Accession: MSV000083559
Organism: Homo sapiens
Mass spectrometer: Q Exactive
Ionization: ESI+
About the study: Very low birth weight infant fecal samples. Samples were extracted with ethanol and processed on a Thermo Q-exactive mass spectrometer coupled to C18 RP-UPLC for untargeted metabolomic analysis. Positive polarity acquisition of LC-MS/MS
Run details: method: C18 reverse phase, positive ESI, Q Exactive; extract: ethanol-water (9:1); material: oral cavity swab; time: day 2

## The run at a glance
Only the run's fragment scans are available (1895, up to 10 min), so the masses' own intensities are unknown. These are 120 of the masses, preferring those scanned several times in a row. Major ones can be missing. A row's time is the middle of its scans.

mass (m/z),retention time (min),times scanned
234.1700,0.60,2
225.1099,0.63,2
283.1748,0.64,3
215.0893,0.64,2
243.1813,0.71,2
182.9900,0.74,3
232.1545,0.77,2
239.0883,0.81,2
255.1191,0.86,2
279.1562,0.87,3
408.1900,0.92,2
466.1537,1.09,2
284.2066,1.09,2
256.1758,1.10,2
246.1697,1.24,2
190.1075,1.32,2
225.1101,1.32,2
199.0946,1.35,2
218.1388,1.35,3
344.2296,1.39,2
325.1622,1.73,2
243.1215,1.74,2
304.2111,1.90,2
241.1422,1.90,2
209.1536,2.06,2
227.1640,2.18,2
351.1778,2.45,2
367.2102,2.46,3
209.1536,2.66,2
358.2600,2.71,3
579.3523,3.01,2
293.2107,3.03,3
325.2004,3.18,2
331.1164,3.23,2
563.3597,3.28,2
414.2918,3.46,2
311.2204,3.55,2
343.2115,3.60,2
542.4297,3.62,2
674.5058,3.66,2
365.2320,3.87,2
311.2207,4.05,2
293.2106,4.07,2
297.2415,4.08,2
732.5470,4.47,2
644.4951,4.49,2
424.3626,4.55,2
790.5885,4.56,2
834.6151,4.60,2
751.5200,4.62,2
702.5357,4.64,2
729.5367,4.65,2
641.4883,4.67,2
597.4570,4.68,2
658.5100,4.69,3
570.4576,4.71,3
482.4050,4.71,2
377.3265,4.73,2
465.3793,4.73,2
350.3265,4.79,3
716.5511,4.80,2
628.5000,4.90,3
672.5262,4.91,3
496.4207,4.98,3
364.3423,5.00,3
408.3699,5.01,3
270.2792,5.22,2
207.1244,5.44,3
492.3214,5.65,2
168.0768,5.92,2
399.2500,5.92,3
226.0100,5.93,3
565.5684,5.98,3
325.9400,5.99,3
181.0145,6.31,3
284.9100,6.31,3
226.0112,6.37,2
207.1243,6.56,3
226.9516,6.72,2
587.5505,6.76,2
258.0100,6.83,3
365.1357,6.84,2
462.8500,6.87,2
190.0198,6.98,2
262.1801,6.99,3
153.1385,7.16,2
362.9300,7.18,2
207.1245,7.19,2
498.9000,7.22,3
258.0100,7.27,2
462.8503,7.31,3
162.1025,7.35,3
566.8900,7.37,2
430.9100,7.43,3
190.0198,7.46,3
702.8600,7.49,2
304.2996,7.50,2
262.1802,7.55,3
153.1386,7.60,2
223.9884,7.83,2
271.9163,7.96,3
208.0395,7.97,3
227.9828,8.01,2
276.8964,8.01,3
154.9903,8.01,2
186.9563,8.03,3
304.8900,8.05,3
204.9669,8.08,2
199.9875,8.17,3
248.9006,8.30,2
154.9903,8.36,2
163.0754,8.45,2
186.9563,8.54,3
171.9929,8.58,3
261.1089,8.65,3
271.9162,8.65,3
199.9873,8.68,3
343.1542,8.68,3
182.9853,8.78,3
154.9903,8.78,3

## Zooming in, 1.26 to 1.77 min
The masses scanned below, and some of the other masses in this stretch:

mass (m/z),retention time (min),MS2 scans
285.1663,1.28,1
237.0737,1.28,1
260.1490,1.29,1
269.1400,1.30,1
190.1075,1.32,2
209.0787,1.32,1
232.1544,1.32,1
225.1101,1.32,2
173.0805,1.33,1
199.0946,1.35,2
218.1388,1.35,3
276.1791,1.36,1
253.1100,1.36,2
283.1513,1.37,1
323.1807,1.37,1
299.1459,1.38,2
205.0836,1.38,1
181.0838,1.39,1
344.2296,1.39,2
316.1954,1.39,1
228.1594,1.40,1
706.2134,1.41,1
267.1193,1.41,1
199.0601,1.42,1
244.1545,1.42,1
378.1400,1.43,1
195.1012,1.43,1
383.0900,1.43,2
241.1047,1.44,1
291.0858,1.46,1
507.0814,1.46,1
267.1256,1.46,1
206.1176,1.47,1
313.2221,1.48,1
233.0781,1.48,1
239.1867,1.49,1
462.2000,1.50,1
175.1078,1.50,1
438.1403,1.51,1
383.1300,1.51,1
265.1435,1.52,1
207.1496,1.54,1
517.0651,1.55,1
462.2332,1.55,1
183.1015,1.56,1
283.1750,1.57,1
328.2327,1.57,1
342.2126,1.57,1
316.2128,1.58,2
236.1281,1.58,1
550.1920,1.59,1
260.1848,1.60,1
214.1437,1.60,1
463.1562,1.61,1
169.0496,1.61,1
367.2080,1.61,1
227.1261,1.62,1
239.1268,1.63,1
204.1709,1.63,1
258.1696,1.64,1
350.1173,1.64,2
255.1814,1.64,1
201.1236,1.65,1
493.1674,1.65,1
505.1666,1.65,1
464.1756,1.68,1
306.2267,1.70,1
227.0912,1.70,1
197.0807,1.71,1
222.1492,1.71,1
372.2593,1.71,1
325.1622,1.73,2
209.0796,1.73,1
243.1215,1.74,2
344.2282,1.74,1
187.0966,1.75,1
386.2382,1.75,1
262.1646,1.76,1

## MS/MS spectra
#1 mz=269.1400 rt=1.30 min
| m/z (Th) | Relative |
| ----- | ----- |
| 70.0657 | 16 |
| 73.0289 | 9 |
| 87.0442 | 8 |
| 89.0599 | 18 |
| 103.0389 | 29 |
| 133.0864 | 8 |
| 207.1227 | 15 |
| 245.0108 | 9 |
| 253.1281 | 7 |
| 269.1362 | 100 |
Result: Low-mass fragments fit 133.0864 C6H13O3+, 103.0389 C4H7O3+, 89.0599 C4H9O2+, 87.0442 C4H7O2+, 73.0289 C3H5O2+, 70.0657 C4H8N+. Commonly read as 133.0864 (polyethylene glycol unit), 89.0599 (polyethylene glycol unit), 70.0657 (proline immonium), though other structures fit. Formula: undetermined. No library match.

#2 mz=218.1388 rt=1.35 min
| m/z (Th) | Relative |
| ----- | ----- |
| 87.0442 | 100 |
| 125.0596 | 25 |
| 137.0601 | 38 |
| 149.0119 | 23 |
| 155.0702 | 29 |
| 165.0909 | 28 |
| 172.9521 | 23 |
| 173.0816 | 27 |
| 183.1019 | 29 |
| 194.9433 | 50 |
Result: Likely formula C10H16O4 ([M+NH4]+, ion C10H20NO4+).
Peaks: m/z 183.1019 C10H15O3+ (H2O + NH3 lost) | m/z 173.0816 C8H13O4+ (C2H7N lost) | m/z 165.0909 C10H13O2+ (2 H2O + NH3 lost) | m/z 155.0702 C8H11O3+ | m/z 137.0601 C8H9O2+ | m/z 125.0596 C7H9O2+ | m/z 87.0442 C4H7O2+

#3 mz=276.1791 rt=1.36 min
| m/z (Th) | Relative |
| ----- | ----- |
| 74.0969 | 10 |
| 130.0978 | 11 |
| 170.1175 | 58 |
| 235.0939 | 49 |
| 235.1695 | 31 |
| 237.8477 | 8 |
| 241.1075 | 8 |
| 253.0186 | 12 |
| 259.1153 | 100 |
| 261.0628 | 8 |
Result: Tentative composition C13H26NO5+. This scan alone may not settle the call. Some main peaks are unassigned, so the spectrum may be mixed.

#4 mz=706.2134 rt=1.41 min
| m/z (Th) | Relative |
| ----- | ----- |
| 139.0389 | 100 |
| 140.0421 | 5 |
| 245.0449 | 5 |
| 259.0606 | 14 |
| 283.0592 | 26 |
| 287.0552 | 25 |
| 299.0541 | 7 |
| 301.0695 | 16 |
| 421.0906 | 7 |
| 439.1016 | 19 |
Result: Tentative composition C36H36NO14+.
Peaks: m/z 439.1016 C23H19O9+ | m/z 421.0906 C23H17O8+ | m/z 301.0695 C16H13O6+ | m/z 299.0541 C16H11O6+ | m/z 287.0552 C15H11O6+ | m/z 283.0592 C16H11O5+ | m/z 259.0606 C14H11O5+ | m/z 245.0449 C13H9O5+ | m/z 139.0389 C7H7O3+

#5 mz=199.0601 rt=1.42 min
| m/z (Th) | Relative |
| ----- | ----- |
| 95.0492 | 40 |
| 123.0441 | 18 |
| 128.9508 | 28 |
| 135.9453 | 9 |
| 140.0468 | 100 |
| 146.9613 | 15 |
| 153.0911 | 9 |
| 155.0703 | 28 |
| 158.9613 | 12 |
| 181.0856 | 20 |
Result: [M+H]+ of C9H10O5; a weak lead is Syringic acid, COc1cc(C(=O)O)cc(OC)c1O or something close to it.
Chance of each structure for C9H10O5 [M+H]+: 27% Syringic acid, COc1cc(C(=O)O)cc(OC)c1O | 12% 3-Hydroxy-4,5-dimethoxybenzoic acid, COc1cc(C(=O)O)cc(O)c1OC | 61% other
Peaks: m/z 155.0703 C8H11O3+ (CO2 lost) | m/z 140.0468 C7H8O3+• | m/z 123.0441 C7H7O2+ (C2H4O3 lost) | m/z 95.0492 C6H7O+

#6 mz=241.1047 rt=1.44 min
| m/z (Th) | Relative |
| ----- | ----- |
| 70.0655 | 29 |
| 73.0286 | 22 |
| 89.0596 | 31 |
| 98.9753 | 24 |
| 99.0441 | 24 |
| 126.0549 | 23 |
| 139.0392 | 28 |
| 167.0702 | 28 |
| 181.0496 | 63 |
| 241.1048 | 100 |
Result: Low-mass fragments fit 89.0596 C4H9O2+, 73.0286 C3H5O2+, 70.0655 C4H8N+. Commonly read as 89.0596 (polyethylene glycol unit), 70.0655 (proline immonium), though other structures fit. Formula: undetermined. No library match.

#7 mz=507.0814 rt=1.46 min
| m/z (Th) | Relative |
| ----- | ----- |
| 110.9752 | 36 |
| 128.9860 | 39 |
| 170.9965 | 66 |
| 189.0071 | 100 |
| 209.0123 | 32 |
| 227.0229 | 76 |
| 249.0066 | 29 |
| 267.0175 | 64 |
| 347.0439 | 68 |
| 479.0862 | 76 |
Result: Reads as metal adduct ion.

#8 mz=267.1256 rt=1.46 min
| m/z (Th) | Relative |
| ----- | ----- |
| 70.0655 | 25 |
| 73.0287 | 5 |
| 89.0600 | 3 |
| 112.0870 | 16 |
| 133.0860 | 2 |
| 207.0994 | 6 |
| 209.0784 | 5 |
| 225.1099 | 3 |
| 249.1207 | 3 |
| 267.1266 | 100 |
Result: Low-mass fragments fit 89.0600 C4H9O2+, 73.0287 C3H5O2+, 70.0655 C4H8N+. Commonly read as 70.0655 (proline immonium), though other structures fit. Formula: undetermined. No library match.

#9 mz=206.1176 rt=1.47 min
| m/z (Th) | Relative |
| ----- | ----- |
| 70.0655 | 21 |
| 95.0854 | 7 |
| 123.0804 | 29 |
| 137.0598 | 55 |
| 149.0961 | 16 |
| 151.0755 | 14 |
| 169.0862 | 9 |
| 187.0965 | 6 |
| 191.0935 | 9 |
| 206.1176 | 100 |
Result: Tentative composition C12H16NO2+.
Peaks: m/z 206.1176 C12H16NO2+ (precursor) | m/z 191.0935 C11H13NO2+• | m/z 151.0755 C9H11O2+ (C3H5N lost) | m/z 149.0961 C10H13O+ (C2H3NO lost) | m/z 137.0598 C8H9O2+ (C4H7N lost) | m/z 123.0804 C8H11O+ (C4H5NO lost) | m/z 95.0854 C7H11+ | m/z 70.0655 C4H8N+

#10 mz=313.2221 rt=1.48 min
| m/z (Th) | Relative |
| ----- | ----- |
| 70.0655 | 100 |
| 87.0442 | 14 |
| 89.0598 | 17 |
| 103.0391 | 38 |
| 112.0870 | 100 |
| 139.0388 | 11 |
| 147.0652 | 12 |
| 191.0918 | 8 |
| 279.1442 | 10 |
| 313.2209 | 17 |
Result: Low-mass fragments fit 103.0391 C4H7O3+, 89.0598 C4H9O2+, 87.0442 C4H7O2+, 70.0655 C4H8N+. Commonly read as 89.0598 (polyethylene glycol unit), 70.0655 (proline immonium), though other structures fit. Formula: undetermined. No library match.

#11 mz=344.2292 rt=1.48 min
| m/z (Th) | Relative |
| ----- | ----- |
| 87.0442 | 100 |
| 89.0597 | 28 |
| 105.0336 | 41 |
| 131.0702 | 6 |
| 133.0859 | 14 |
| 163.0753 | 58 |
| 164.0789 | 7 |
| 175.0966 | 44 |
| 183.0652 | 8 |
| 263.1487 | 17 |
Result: [M+NH4]+ of C14H30O8, probably heptaethylene glycol, OCCOCCOCCOCCOCCOCCOCCO.
Chance of each structure for C14H30O8 [M+NH4]+: 76% heptaethylene glycol, OCCOCCOCCOCCOCCOCCOCCO | 24% other
Peaks: m/z 263.1487 C12H23O6+ | m/z 183.0652 C9H11O4+ | m/z 175.0966 C8H15O4+ | m/z 163.0753 C10H11O2+ | m/z 133.0859 C6H13O3+ (*CCOCCOCCO) | m/z 131.0702 C6H11O3+ | m/z 105.0336 C7H5O+ | m/z 89.0597 C4H9O2+ (*CCOCCO) | m/z 87.0442 C4H7O2+

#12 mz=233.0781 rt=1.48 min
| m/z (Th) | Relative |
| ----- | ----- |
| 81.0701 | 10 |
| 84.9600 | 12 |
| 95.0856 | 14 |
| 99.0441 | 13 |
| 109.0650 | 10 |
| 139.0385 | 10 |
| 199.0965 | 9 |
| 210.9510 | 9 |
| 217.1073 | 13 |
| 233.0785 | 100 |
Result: Low-mass fragments fit 109.0650 C7H9O+, 95.0856 C7H11+, 81.0701 C6H9+. Formula: undetermined. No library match.

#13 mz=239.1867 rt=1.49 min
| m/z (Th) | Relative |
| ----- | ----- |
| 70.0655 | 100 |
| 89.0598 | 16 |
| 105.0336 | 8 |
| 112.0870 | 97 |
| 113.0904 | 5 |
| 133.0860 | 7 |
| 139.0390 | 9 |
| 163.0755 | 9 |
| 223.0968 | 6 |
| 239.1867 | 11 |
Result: Low-mass fragments fit 70.0655 C4H8N+. Commonly read as 70.0655 (proline immonium), though other structures fit. Formula: undetermined. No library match.

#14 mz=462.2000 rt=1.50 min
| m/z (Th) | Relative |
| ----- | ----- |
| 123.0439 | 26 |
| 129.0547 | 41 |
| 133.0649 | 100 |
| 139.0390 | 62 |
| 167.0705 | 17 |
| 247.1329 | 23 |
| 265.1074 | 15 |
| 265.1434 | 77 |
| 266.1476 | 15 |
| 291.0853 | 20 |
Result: Tentative composition C20H32NO11+. This scan alone may not settle the call.
Peaks: m/z 265.1434 C15H21O4+ | m/z 265.1074 C14H17O5+ | m/z 247.1329 C15H19O3+ | m/z 167.0705 C9H11O3+ | m/z 139.0390 C7H7O3+ | m/z 133.0649 C9H9O+ | m/z 129.0547 C6H9O3+ | m/z 123.0439 C7H7O2+

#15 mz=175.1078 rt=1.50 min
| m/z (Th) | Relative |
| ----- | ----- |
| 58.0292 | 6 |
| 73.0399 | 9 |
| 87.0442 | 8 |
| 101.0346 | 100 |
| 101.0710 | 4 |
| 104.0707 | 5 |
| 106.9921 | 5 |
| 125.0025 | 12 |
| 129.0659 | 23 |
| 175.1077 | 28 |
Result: Likely formula C7H14N2O3 ([M+H]+, ion C7H15N2O3+).
Chance of each structure for C7H14N2O3 [M+H]+: 34% 4,5-diethoxyimidazolidin-2-one, CCOC1NC(=O)NC1OCC | 66% other
Peaks: m/z 175.1077 C7H15N2O3+ (precursor) | m/z 129.0659 C5H9N2O2+ (C2H6O lost) | m/z 104.0707 C4H10NO2+ (C3H5NO lost) | m/z 101.0346 C3H5N2O2+ (C4H10O lost) | m/z 87.0442 C4H7O2+ (C3H8N2O lost) | m/z 73.0399 C2H5N2O+ | m/z 58.0292 C2H4NO+

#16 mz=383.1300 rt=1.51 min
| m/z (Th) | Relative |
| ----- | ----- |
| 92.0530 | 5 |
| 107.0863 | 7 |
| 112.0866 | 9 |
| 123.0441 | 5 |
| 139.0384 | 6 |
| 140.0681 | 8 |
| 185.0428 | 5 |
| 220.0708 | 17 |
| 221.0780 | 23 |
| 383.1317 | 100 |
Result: Neutral losses: C6H10O5 to 221.0780. Low-mass fragments fit 112.0866 C5H10N3+, 107.0863 C8H11+. Formula: undetermined. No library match.

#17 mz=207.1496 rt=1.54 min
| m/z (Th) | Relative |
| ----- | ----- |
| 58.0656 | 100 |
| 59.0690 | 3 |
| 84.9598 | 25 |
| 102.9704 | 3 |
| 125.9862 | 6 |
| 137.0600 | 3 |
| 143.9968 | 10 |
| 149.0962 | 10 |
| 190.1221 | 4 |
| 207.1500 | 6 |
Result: Tentatively Norlidocaine, CCNCC(=O)Nc1c(C)cccc1C (C12H18N2O, [M+H]+).
Chance of each structure for C12H18N2O [M+H]+: 60% Norlidocaine, CCNCC(=O)Nc1c(C)cccc1C | 40% other
Peaks: m/z 207.1500 C12H19N2O+ (precursor) | m/z 149.0962 C10H13O+ (C2H6N2 lost) | m/z 58.0656 C3H8N+

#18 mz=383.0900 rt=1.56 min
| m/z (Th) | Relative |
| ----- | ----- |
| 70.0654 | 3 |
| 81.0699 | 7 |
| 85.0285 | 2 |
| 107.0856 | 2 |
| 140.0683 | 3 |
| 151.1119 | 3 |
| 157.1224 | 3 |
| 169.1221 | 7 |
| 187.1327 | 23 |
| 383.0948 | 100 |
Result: Low-mass fragments fit 151.1119 C10H15O+, 107.0856 C8H11+, 85.0285 C4H5O2+, 81.0699 C6H9+, 70.0654 C4H8N+. Formula candidates: C16H19N2O7S+ 0.49. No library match.

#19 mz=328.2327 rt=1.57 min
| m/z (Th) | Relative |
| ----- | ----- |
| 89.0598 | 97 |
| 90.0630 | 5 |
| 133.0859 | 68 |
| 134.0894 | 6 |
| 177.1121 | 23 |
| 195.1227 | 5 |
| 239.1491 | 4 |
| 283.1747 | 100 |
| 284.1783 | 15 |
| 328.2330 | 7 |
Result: Tentatively CCOCCOCCOCCOCCOCCOCCO (C14H30O7, [M+NH4]+).
Chance of each structure for C14H30O7 [M+NH4]+: 63% CCOCCOCCOCCOCCOCCOCCO | 37% other
Peaks: m/z 328.2330 C14H34NO7+ (precursor) | m/z 283.1747 C12H27O7+ (C2H7N lost) | m/z 239.1491 C10H23O6+ (C4H11NO lost) | m/z 195.1227 C8H19O5+ | m/z 177.1121 C8H17O4+ | m/z 133.0859 C6H13O3+ | m/z 89.0598 C4H9O2+

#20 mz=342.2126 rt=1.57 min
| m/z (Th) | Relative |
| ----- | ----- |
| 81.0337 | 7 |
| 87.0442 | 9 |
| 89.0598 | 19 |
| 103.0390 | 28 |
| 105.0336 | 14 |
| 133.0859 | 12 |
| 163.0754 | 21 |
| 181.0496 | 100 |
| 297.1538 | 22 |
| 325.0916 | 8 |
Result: Tentative composition C14H32NO8+.
Peaks: m/z 297.1538 C12H25O8+ (C2H7N lost) | m/z 181.0496 C9H9O4+ | m/z 163.0754 C10H11O2+ | m/z 133.0859 C6H13O3+ | m/z 105.0336 C7H5O+ | m/z 103.0390 C4H7O3+ | m/z 89.0598 C4H9O2+ | m/z 87.0442 C4H7O2+ | m/z 81.0337 C5H5O+

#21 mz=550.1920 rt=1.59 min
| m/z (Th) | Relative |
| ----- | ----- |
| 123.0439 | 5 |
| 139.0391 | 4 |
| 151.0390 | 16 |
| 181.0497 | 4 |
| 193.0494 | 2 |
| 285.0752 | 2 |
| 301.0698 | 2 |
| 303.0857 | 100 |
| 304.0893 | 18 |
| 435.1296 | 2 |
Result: Formula candidates: C26H32NO12+ 0.82. Top candidate: [M+NH4]+ of C26H28O12. If C26H32NO12+: assigned product ions: 303.0857 C16H15O6+, 181.0497 C9H9O4+, 151.0390 C8H7O3+, 123.0439 C7H7O2+. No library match.

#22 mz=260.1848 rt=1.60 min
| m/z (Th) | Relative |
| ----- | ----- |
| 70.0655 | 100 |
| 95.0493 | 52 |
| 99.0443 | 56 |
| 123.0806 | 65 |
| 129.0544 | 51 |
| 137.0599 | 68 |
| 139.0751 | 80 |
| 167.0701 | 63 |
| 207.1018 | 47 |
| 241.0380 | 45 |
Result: Tentative composition C13H26NO4+.
Peaks: m/z 139.0751 C8H11O2+ | m/z 137.0599 C8H9O2+ | m/z 129.0544 C6H9O3+ | m/z 123.0806 C8H11O+ | m/z 99.0443 C5H7O2+ | m/z 95.0493 C6H7O+

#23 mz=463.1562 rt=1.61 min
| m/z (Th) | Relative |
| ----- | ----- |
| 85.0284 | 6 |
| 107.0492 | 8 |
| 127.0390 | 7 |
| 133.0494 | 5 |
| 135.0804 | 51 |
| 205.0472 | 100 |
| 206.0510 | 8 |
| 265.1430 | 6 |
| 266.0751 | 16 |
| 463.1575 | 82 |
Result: Tentatively COc1cc(C(O)C(CO)Oc2c(OC)cc(C(O)C(O)CO)cc2OC)ccc1O (C21H28O10, [M+Na]+). This scan alone may not settle the call.
Chance of each structure for C21H28O10 [M+Na]+: 55% COc1cc(C(O)C(CO)Oc2c(OC)cc(C(O)C(O)CO)cc2OC)ccc1O | 45% other
Peaks: m/z 463.1575 C21H28NaO10+ (precursor) | m/z 266.0751 C11H15NaO6+• | m/z 265.1430 C15H21O4+ | m/z 205.0472 C9H10NaO4+ | m/z 135.0804 C9H11O+ | m/z 133.0494 C5H9O4+ | m/z 127.0390 C6H7O3+ | m/z 107.0492 C7H7O+ | m/z 85.0284 C4H5O2+

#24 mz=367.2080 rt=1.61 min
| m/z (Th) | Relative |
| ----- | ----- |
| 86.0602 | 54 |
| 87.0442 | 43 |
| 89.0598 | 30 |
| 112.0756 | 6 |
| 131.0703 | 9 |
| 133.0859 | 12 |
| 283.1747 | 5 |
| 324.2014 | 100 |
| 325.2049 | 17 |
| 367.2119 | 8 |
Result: Neutral losses: HNCO to 324.2014. Low-mass fragments fit 89.0598 C4H9O2+, 87.0442 C4H7O2+, 86.0602 C4H8NO+. Commonly read as 89.0598 (polyethylene glycol unit), though other structures fit. Formula candidates: C15H31N2O8+ 0.14. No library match.

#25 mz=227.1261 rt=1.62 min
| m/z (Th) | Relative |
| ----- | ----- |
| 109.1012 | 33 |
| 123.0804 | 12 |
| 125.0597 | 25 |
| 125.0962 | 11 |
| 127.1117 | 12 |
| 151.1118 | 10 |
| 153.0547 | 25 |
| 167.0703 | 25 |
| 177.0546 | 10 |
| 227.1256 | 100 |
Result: Low-mass fragments fit 109.1012 C8H13+. Formula: undetermined. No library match.

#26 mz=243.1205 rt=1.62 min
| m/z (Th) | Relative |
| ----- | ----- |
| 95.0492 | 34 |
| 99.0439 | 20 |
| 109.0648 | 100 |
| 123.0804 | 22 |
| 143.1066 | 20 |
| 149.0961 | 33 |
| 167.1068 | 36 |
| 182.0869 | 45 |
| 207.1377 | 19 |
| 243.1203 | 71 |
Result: Formula: undetermined. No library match.

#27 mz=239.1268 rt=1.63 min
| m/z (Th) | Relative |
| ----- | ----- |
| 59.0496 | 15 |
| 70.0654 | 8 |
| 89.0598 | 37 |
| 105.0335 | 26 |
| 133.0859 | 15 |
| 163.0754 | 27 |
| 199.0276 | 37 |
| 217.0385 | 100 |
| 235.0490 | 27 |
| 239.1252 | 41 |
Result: Likely formula C13H18O4 ([M+H]+, ion C13H19O4+).

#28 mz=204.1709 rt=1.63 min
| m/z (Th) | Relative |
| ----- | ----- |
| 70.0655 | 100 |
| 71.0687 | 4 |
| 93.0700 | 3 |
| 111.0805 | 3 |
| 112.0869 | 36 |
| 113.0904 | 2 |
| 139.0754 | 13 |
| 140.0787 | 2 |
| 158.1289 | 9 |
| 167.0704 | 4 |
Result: Tentative composition C9H22N3O2+. This spectrum alone may not be enough to confirm it.
Chance of each structure for C9H21N3O2 [M+H]+: 23% 2-(4,4-diethoxybutyl)guanidine, CCOC(CCCN=C(N)N)OCC | 77% other
Peaks: m/z 158.1289 C7H16N3O+ (C2H6O lost) | m/z 112.0869 C5H10N3+ | m/z 70.0655 C4H8N+

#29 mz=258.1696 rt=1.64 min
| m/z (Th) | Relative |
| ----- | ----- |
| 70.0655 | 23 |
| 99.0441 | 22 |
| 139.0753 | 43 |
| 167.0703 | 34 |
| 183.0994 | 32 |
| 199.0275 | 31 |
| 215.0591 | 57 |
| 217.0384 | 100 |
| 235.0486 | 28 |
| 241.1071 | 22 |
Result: Tentative composition C13H24NO4+. This scan alone may not settle the call.

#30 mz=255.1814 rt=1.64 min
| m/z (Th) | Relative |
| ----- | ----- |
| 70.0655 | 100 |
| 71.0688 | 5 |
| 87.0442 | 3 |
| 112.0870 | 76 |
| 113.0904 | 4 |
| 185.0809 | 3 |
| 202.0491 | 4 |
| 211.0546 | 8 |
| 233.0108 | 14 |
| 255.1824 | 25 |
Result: Tentative composition C12H23N4O2+.
Peaks: m/z 255.1824 C12H23N4O2+ (precursor) | m/z 112.0870 C5H10N3+ | m/z 70.0655 C4H8N+

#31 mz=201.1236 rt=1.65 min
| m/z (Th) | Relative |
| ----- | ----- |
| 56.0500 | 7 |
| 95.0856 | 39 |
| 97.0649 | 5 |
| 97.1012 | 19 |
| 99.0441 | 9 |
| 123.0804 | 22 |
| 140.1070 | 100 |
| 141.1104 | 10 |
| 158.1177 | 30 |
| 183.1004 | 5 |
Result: Ion formula C9H17N2O3+; adduct and structure open. This scan alone may not settle the call.
Peaks: m/z 158.1177 C8H16NO2+ (HNCO lost) | m/z 140.1070 C8H14NO+ (CH3NO2 lost) | m/z 123.0804 C8H11O+ (CH6N2O2 lost) | m/z 99.0441 C5H7O2+ | m/z 97.1012 C7H13+ | m/z 97.0649 C6H9O+ | m/z 95.0856 C7H11+ | m/z 56.0500 C3H6N+

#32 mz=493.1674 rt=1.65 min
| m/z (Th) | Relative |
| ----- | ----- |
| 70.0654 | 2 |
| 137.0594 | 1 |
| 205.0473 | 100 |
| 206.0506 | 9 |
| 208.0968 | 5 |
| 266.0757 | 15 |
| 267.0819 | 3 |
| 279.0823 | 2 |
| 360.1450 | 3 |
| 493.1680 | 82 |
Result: Likely formula C22H30O11 ([M+Na]+, ion C22H30NaO11+). This scan alone may not settle the call.
Chance of each structure for C22H30O11 [M+Na]+: 16% COc1cc(C(O)C(CO)Oc2c(OC)cc(C(O)C(O)CO)cc2OC)cc(OC)c1O (in silico) | 84% other
Peaks: m/z 493.1680 C22H30NaO11+ (precursor) | m/z 266.0757 C11H15NaO6+• | m/z 205.0473 C9H10NaO4+

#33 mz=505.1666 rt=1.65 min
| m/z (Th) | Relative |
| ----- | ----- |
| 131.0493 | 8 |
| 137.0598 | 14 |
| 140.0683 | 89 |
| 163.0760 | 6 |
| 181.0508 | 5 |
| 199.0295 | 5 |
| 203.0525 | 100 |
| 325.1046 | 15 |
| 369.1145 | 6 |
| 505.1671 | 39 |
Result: Likely Hovetrichoside A, COc1cc(C(CO)C(OC2OC(CO)C(O)C(O)C2O)c2ccc(O)c(OC)c2)ccc1O or a close isomer (C23H30O11, [M+Na]+).
Chance of each structure for C23H30O11 [M+Na]+: 29% Hovetrichoside A, COc1cc(C(CO)C(OC2OC(CO)C(O)C(O)C2O)c2ccc(O)c(OC)c2)ccc1O | 71% other
Peaks: m/z 505.1671 C23H30NaO11+ (precursor) | m/z 369.1145 C15H22NaO9+ | m/z 325.1046 C17H18NaO5+ | m/z 203.0525 C6H12NaO6+ | m/z 163.0760 C10H11O2+ | m/z 137.0598 C8H9O2+ | m/z 131.0493 C9H7O+

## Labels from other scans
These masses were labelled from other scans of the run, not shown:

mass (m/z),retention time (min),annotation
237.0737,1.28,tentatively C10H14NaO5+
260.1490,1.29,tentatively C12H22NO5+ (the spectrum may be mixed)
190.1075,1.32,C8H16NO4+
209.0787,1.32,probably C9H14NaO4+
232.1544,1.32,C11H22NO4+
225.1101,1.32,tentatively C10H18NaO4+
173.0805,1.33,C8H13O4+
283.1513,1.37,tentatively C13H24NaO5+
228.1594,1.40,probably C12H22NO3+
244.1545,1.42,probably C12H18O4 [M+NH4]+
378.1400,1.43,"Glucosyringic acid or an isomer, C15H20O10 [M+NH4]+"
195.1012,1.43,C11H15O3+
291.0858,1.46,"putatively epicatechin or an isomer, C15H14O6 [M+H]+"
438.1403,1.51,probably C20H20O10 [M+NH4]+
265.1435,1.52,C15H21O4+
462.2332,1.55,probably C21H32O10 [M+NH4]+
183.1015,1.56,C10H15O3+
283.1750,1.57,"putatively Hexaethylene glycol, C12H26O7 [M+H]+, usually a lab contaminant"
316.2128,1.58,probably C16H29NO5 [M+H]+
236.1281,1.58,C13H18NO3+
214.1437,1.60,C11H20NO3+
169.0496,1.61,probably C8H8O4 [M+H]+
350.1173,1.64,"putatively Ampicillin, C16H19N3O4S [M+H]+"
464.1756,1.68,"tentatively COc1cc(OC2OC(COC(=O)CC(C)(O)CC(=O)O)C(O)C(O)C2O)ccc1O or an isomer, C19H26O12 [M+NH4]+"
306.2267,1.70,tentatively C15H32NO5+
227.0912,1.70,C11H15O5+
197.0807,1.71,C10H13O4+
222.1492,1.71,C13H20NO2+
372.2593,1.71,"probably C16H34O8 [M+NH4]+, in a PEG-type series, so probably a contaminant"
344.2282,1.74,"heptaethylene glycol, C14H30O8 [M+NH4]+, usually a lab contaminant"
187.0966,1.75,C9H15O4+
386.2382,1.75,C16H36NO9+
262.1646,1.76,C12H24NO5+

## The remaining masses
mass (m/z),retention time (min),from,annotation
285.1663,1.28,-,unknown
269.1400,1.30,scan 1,unknown
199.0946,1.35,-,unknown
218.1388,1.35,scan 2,probably C10H16O4 [M+NH4]+
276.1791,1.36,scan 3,tentatively C13H26NO5+ (the spectrum may be mixed)
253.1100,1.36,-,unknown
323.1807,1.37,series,"likely a PEG-type polymer or detergent, one of a series 44.026 Da apart in neutral mass"
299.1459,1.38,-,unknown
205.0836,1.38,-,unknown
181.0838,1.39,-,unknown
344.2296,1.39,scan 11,"likely heptaethylene glycol, C14H30O8 [M+NH4]+, usually a lab contaminant"
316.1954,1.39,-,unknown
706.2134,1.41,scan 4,tentatively C36H36NO14+
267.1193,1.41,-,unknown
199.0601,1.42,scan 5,"tentatively Syringic acid or an isomer, C9H10O5 [M+H]+"
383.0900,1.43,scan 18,unknown
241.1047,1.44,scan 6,unknown
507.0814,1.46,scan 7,probably a metal adduct ion
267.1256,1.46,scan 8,unknown
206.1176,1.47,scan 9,tentatively C12H16NO2+
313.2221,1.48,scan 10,unknown
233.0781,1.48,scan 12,unknown
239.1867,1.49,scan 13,unknown
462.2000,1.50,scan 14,tentatively C20H32NO11+
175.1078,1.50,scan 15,probably C7H14N2O3 [M+H]+
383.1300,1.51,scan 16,unknown
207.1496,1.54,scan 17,"tentatively Norlidocaine, C12H18N2O [M+H]+"
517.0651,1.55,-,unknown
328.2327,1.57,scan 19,"tentatively CCOCCOCCOCCOCCOCCOCCO, C14H30O7 [M+NH4]+, usually a lab contaminant"
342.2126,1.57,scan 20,tentatively C14H32NO8+
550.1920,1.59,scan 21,unknown
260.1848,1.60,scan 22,tentatively C13H26NO4+
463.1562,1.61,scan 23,"tentatively COc1cc(C(O)C(CO)Oc2c(OC)cc(C(O)C(O)CO)cc2OC)ccc1O, C21H28O10 [M+Na]+"
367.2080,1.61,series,"likely a PEG-type polymer or detergent, one of a series 44.026 Da apart in neutral mass"
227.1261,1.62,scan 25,unknown
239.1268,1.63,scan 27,probably C13H18O4 [M+H]+
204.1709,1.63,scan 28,tentatively C9H22N3O2+
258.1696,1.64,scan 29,tentatively C13H24NO4+
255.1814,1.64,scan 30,tentatively C12H23N4O2+
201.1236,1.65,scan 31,probably C9H17N2O3+
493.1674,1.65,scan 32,probably C22H30O11 [M+Na]+
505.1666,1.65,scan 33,"likely Hovetrichoside A or an isomer, C23H30O11 [M+Na]+"
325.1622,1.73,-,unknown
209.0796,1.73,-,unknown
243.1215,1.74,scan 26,unknown